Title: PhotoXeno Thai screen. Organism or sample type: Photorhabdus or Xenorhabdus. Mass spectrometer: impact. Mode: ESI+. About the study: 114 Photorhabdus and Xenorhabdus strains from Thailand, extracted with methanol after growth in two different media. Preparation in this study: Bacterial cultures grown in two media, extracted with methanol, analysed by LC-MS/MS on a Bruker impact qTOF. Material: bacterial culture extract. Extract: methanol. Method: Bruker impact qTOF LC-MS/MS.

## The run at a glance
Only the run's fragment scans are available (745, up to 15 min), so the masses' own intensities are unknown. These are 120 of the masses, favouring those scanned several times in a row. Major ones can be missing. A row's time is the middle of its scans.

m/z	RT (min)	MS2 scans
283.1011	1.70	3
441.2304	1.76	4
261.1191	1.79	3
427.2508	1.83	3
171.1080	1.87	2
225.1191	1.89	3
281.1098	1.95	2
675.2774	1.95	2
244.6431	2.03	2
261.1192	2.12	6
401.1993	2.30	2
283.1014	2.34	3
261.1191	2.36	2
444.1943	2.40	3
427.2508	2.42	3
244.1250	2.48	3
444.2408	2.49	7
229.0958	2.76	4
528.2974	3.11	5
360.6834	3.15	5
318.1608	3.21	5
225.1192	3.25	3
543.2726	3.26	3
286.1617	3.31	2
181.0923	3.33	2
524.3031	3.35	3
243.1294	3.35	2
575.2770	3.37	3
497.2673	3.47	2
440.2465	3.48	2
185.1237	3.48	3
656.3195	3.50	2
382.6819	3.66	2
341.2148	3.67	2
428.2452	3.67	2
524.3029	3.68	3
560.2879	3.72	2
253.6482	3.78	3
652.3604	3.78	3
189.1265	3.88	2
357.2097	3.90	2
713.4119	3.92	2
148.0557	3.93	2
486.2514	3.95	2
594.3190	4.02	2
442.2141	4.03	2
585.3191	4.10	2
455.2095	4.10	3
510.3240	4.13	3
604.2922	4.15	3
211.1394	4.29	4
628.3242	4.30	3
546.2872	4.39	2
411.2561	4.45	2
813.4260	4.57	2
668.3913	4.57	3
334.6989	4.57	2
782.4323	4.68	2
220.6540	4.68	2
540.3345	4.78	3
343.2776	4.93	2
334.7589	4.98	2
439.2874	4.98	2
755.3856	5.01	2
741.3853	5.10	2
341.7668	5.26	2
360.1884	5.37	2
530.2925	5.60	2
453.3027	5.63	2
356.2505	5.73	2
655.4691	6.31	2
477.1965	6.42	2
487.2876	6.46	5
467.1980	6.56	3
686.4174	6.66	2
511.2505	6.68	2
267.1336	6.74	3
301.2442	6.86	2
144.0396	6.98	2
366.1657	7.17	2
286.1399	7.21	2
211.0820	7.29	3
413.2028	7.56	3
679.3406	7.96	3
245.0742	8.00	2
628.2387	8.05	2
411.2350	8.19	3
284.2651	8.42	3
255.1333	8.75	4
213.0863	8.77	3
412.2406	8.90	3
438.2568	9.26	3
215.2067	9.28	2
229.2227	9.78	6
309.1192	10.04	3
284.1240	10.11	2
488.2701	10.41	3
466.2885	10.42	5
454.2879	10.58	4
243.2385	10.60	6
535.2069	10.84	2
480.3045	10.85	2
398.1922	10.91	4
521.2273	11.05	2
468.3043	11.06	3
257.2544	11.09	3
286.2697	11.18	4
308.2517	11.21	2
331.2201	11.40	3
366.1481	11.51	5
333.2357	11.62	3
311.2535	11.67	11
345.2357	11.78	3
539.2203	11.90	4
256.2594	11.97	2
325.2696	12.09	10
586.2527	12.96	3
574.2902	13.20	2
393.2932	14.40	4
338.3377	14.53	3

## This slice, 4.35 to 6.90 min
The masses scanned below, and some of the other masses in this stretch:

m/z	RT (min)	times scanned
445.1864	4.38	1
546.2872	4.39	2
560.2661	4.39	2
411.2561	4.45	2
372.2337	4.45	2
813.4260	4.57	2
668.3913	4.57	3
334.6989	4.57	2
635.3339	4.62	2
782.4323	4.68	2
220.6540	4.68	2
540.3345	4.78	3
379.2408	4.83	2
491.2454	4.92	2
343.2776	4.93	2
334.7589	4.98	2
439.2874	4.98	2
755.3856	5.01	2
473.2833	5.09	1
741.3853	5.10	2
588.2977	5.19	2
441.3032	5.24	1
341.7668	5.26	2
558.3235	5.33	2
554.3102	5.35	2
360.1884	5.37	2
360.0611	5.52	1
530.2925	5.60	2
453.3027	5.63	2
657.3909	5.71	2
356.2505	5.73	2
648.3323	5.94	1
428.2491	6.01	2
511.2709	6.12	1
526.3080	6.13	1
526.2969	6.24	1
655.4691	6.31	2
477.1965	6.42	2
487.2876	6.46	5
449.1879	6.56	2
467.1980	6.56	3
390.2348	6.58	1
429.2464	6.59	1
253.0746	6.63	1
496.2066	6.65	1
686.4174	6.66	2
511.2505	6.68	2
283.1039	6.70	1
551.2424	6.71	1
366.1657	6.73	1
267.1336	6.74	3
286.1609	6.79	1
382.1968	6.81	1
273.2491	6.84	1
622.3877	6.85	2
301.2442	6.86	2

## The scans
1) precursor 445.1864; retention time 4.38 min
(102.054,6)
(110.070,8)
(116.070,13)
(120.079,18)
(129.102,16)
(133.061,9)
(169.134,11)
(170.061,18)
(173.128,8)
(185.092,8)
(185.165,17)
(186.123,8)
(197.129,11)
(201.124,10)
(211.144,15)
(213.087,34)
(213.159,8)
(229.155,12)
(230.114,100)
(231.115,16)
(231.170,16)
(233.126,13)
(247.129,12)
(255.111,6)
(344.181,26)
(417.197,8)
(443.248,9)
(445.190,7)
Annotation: Low-mass fragments fit 116.070 C5H10NO2+, 102.054 C4H8NO2+.

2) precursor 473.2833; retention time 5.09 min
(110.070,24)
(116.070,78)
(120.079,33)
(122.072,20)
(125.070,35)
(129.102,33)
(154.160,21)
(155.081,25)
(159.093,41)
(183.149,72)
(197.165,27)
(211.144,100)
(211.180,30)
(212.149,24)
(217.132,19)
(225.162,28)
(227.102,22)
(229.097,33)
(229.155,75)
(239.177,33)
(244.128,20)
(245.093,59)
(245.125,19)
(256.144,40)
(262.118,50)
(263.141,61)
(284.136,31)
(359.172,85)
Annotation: Low-mass fragments fit 154.160 C10H20N+, 116.070 C5H10NO2+.

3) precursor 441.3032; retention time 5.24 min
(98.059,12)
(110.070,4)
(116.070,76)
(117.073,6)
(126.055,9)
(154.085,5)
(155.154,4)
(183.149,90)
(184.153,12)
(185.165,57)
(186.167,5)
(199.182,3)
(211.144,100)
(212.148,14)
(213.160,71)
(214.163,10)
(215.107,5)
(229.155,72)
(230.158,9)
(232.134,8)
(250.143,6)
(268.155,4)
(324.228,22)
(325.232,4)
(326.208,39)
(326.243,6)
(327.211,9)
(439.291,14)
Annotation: Best ion formula, uncertain: C22H41N4O5+. This scan alone may not settle the call. (p = 0.78).
Peak assignments:
326.243: C17H32N3O3+
324.228: C17H30N3O3+
268.155: C14H22NO4+
250.143: C14H20NO3+
232.134: C14H18NO2+
229.155: C11H21N2O3+
215.107: C14H15O2+
213.160: C11H21N2O2+
211.144: C11H19N2O2+
185.165: C10H21N2O+
183.149: C10H19N2O+
155.154: C9H19N2+
154.085: C8H12NO2+
126.055: C6H8NO2+
116.070: C5H10NO2+
98.059: C5H8NO+

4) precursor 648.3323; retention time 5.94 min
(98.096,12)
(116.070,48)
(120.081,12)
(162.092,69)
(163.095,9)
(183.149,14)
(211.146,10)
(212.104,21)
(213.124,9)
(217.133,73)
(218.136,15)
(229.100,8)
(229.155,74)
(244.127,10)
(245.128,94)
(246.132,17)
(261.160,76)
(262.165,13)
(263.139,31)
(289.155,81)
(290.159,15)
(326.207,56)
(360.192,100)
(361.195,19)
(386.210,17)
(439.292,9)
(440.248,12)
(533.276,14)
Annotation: Likely formula C35H45N5O7 ([M+H]+, ion C35H46N5O7+). (p = 0.77).
Peak assignments:
533.276: C30H37N4O5+
386.210: C26H28NO2+
245.128: C14H17N2O2+
217.133: C13H17N2O+
211.146: C16H19+
183.149: C10H19N2O+
162.092: C10H12NO+
116.070: C5H10NO2+
98.096: C6H12N+

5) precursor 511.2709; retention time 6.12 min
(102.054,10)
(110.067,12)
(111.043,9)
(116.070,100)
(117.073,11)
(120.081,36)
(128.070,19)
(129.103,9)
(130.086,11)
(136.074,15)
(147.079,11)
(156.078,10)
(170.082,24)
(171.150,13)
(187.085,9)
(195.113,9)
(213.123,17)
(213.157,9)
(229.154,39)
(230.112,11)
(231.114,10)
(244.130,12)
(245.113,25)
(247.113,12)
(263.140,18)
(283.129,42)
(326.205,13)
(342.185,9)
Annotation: Low-mass fragments fit 116.070 C5H10NO2+, 102.054 C4H8NO2+.

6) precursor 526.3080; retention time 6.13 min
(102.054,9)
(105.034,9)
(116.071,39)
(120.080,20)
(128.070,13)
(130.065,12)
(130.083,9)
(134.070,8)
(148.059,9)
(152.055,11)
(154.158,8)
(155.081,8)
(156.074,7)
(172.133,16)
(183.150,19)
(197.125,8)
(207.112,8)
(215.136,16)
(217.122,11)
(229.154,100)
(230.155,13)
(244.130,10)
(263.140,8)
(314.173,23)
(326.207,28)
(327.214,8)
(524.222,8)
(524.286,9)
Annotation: Low-mass fragments fit 154.158 C10H20N+, 116.071 C5H10NO2+, 102.054 C4H8NO2+.

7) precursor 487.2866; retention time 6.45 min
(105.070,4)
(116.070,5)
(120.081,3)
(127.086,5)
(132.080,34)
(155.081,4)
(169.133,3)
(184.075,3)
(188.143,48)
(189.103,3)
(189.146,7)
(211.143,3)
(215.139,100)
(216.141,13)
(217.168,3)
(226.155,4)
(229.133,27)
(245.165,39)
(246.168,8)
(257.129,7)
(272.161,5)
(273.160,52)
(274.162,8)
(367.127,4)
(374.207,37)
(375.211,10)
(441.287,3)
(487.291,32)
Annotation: Likely formula C26H38N4O5 ([M+H]+, ion C26H39N4O5+). (p = 0.77).
Peak assignments:
487.291: C26H39N4O5+ precursor
273.160: C16H21N2O2+
245.165: C15H21N2O+
229.133: C14H17N2O+
215.139: C10H19N2O3+
188.143: C13H18N+
132.080: C9H10N+
127.086: C6H11N2O+
116.070: C5H10NO2+
105.070: C8H9+

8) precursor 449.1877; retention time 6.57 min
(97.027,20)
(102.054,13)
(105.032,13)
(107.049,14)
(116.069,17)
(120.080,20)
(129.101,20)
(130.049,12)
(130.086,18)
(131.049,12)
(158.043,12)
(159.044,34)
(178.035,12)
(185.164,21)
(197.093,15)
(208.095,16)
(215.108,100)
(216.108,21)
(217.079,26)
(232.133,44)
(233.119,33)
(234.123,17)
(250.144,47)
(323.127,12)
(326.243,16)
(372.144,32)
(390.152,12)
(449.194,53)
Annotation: Best ion formula, uncertain: C22H29N2O8+. (p = 0.58).
Candidates for C22H28N2O8 [M+H]+, with the chance of each:
0.26 CC(=O)NC1CC(=O)OC1C(O)C(=O)NC(CC(C)C)C1Cc2cccc(O)c2C(=O)O1
0.74 something else
Peak assignments:
449.194: C22H29N2O8+ precursor
390.152: C20H24NO7+ (C2H5NO lost)
372.144: C20H22NO6+ (C2H7NO2 lost)
323.127: C20H19O4+
250.144: C14H20NO3+
232.133: C14H18NO2+
217.079: C8H13N2O5+
215.108: C14H15O2+
208.095: C11H14NO3+
185.164: C10H21N2O+
178.035: C5H8NO6+
159.044: C10H7O2+
158.043: C6H8NO4+
131.049: C9H7O+
130.086: C6H12NO2+
130.049: C5H8NO3+
129.101: C6H13N2O+
116.069: C5H10NO2+
107.049: C7H7O+
105.032: C7H5O+
102.054: C4H8NO2+
97.027: C5H5O2+

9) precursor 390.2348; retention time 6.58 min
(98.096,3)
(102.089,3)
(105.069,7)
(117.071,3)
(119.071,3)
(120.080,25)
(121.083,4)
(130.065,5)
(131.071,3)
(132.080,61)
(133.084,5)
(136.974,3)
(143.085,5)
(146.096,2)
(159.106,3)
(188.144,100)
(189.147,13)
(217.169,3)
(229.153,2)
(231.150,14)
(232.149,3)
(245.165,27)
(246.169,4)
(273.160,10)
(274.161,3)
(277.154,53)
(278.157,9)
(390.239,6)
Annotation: Best ion formula, uncertain: C21H32N3O4+. (p = 0.78).
Peak assignments:
390.239: C21H32N3O4+ precursor
273.160: C16H21N2O2+
245.165: C15H21N2O+
231.150: C14H19N2O+
188.144: C13H18N+
143.085: C11H11+
132.080: C9H10N+
130.065: C9H8N+
105.069: C8H9+

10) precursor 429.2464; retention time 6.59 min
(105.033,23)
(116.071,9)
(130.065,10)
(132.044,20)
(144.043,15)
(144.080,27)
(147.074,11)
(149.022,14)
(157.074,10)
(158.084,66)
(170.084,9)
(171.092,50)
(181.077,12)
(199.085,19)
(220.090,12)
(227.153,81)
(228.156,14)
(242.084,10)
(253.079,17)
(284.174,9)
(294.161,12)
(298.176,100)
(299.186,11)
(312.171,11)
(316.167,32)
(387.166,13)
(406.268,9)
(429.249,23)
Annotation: Likely formula C23H32N4O4 ([M+H]+, ion C23H33N4O4+). This scan alone may not settle the call. (p = 0.77).
Peak assignments:
429.249: C23H33N4O4+ precursor
312.171: C18H22N3O2+
299.186: C17H23N4O+
294.161: C18H20N3O+
284.174: C17H22N3O+
227.153: C15H19N2+
199.085: C12H11N2O+
171.092: C11H11N2+
157.074: C10H9N2+
149.022: C8H5O3+
147.074: C5H11N2O3+
144.080: C10H10N+
144.043: C9H6NO+
132.044: C8H6NO+
130.065: C9H8N+
116.071: C5H10NO2+
105.033: C7H5O+

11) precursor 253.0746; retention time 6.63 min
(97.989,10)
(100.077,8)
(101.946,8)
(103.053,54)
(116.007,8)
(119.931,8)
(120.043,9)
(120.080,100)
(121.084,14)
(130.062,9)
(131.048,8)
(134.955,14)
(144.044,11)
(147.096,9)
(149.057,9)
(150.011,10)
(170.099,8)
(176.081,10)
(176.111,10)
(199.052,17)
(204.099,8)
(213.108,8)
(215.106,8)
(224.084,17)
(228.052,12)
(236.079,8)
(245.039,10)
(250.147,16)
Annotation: Low-mass fragments fit 100.077 C5H10NO+. Candidate ion formulas, none certain: C10H13N4O2S+, score 0.29.

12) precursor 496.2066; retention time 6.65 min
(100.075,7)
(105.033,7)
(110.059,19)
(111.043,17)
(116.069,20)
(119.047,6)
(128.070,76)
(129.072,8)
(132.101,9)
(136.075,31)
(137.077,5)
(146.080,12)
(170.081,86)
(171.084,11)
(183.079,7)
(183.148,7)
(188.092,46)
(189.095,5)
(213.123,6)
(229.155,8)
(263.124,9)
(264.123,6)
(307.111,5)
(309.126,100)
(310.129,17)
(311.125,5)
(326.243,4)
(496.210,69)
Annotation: Low-mass fragments fit 146.080 C6H12NO3+, 116.069 C5H10NO2+.

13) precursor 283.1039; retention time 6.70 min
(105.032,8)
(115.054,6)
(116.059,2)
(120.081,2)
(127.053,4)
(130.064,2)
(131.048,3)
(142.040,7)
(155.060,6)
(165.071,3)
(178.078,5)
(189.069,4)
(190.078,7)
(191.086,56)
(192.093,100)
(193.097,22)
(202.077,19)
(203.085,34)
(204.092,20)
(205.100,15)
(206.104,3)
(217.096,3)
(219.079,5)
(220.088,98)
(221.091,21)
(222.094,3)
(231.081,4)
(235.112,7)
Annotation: Likely calcium adduct ion: CaC13H23O2S+. (p = 0.59)

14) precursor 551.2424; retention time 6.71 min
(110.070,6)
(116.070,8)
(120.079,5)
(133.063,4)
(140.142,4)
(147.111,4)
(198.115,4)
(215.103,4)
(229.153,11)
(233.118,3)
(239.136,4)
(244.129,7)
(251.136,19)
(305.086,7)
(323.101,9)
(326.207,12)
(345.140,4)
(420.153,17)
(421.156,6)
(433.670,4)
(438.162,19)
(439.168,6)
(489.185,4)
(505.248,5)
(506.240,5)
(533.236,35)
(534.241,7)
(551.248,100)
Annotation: Mass differences fit H2O to 533.236. Low-mass fragments fit 140.142 C9H18N+, 116.070 C5H10NO2+.

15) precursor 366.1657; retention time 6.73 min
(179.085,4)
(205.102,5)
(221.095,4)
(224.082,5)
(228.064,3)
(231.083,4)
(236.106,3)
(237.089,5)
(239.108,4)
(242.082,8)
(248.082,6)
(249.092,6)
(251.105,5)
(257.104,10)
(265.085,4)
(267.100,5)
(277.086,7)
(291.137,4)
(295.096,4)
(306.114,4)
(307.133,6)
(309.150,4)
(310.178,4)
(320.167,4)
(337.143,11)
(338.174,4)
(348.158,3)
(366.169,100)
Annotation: Best ion formula, uncertain: C22H24NO4+. This scan alone may not settle the call. (p = 0.69).
Peak assignments:
366.169: C22H24NO4+ precursor
348.158: C22H22NO3+ (H2O lost)
338.174: C21H24NO3+ (CO lost)
337.143: C21H21O4+ (CH3N lost)
310.178: C20H24NO2+ (C2O2 lost)
309.150: C20H21O3+ (C2H3NO lost)
307.133: C20H19O3+ (C2H5NO lost)
295.096: C18H15O4+ (C4H9N lost)
291.137: C20H19O2+ (C2H5NO2 lost)
277.086: C18H13O3+ (C4H11NO lost)
267.100: C17H15O3+ (C5H9NO lost)
265.085: C17H13O3+
251.105: C17H15O2+
249.092: C17H13O2+
242.082: C14H12NO3+
239.108: C16H15O2+
237.089: C16H13O2+
236.106: C16H14NO+
228.064: C13H10NO3+
221.095: C16H13O+
205.102: C16H13+
179.085: C14H11+

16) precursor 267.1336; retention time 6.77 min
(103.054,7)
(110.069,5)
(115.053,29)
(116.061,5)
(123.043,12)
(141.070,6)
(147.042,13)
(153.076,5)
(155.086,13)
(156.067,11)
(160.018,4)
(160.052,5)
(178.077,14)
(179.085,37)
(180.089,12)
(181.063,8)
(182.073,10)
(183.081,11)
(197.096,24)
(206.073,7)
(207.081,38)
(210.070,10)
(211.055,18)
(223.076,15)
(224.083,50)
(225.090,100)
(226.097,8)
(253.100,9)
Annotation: Likely calcium adduct ion: CaC9H25NO5+. (p = 0.60)

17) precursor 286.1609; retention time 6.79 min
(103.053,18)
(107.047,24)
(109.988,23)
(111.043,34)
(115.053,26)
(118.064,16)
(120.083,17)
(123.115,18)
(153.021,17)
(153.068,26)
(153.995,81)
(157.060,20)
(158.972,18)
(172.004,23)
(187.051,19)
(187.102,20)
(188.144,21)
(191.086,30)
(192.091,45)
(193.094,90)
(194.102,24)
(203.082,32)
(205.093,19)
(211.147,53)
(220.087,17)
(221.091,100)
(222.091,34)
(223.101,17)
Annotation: Best ion formula, uncertain: C14H24NO5+. This scan alone may not settle the call. Some main peaks are unassigned, so the spectrum may be mixed.

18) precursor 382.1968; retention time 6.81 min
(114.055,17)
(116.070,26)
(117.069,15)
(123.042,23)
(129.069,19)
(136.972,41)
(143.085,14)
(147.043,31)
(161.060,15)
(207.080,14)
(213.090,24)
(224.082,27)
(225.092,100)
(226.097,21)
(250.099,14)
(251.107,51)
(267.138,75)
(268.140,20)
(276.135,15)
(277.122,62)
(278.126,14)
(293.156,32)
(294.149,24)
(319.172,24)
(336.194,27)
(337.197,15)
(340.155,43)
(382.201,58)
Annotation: Mass differences fit CH2O2 to 336.194. Low-mass fragments fit 116.070 C5H10NO2+, 114.055 C5H8NO2+.

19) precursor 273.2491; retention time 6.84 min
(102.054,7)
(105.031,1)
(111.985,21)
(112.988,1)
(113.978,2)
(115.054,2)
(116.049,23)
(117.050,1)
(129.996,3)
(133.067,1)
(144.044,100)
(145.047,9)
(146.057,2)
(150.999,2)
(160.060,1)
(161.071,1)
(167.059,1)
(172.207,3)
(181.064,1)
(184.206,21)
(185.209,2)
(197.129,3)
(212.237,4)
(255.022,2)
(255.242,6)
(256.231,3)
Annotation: Best ion formula, uncertain: C15H33N2O2+. This scan alone may not settle the call.

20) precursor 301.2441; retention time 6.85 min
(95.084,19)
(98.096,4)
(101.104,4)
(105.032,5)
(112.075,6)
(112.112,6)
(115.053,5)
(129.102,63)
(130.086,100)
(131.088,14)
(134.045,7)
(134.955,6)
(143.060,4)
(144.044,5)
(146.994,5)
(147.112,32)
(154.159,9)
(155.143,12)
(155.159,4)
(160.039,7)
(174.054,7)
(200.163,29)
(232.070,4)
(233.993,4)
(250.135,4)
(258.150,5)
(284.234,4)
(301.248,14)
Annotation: Tentatively Lys-C10:0, CCCCCCCCCC(=O)NC(CCCCN)C(=O)O (C16H32N2O3, [M+H]+). This scan alone may not settle the call. (p = 0.64).
Candidates for C16H32N2O3 [M+H]+, with the chance of each:
0.64 Lys-C10:0, CCCCCCCCCC(=O)NC(CCCCN)C(=O)O
0.36 something else
Peak assignments:
301.248: C16H33N2O3+ precursor
200.163: C11H22NO2+
155.143: C10H19O+
154.159: C10H20N+
147.112: C6H15N2O2+
130.086: C6H12NO2+
129.102: C6H13N2O+
115.053: C9H7+
112.112: C7H14N+
112.075: C6H10NO+
105.032: C7H5O+
98.096: C6H12N+
95.084: C7H11+

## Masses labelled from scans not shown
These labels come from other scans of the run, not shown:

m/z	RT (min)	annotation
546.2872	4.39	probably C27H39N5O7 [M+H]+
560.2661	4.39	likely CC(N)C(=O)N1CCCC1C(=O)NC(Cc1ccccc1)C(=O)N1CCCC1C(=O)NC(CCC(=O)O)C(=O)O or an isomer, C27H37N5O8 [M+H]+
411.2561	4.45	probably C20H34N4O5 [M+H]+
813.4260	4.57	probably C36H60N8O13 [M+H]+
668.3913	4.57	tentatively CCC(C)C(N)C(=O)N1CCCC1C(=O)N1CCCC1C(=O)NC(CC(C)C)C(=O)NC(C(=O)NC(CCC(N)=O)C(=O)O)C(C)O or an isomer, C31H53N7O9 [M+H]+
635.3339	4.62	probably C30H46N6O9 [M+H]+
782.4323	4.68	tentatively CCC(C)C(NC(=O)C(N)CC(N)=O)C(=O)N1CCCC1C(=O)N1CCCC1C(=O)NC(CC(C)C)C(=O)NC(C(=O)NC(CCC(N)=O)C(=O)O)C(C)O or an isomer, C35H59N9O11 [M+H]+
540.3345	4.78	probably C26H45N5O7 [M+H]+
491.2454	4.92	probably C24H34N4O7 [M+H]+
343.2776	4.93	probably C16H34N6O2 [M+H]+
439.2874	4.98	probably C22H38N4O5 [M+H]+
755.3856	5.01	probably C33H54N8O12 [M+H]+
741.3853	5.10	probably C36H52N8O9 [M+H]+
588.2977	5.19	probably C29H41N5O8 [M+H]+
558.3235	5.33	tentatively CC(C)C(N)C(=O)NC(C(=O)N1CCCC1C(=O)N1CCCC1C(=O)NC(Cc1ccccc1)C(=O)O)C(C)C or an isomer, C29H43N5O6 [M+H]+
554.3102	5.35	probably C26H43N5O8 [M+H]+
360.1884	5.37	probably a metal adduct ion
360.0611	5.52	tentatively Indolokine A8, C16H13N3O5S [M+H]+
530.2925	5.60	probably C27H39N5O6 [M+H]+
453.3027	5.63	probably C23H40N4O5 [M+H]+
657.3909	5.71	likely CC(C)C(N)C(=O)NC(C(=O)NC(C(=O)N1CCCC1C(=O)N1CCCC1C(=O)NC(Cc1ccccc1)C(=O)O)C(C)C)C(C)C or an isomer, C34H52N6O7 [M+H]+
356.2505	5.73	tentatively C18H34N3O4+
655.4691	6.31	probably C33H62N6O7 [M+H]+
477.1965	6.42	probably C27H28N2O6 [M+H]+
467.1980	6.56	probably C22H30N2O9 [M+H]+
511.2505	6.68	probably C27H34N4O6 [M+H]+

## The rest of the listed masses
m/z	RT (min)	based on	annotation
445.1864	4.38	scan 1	not assigned
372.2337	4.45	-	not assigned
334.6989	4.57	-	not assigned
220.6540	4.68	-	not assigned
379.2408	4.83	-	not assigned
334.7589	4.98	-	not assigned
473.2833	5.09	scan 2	not assigned
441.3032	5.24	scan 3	tentatively C22H41N4O5+
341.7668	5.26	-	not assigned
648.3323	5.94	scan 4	probably C35H45N5O7 [M+H]+
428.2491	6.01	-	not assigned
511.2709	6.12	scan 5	not assigned
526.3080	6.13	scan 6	not assigned
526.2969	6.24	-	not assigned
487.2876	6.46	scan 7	probably C26H38N4O5 [M+H]+
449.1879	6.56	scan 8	tentatively C22H29N2O8+
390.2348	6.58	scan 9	tentatively C21H32N3O4+
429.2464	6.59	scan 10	probably C23H32N4O4 [M+H]+
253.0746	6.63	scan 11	not assigned
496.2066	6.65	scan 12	not assigned
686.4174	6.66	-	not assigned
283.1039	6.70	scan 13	probably a calcium adduct ion
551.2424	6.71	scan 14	not assigned
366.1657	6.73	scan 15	tentatively C22H24NO4+
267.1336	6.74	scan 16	probably a calcium adduct ion
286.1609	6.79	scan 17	tentatively C14H24NO5+ (the spectrum may be mixed)
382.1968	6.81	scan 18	not assigned
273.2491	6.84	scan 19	tentatively C15H33N2O2+
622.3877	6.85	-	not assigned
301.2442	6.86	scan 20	tentatively Lys-C10:0, C16H32N2O3 [M+H]+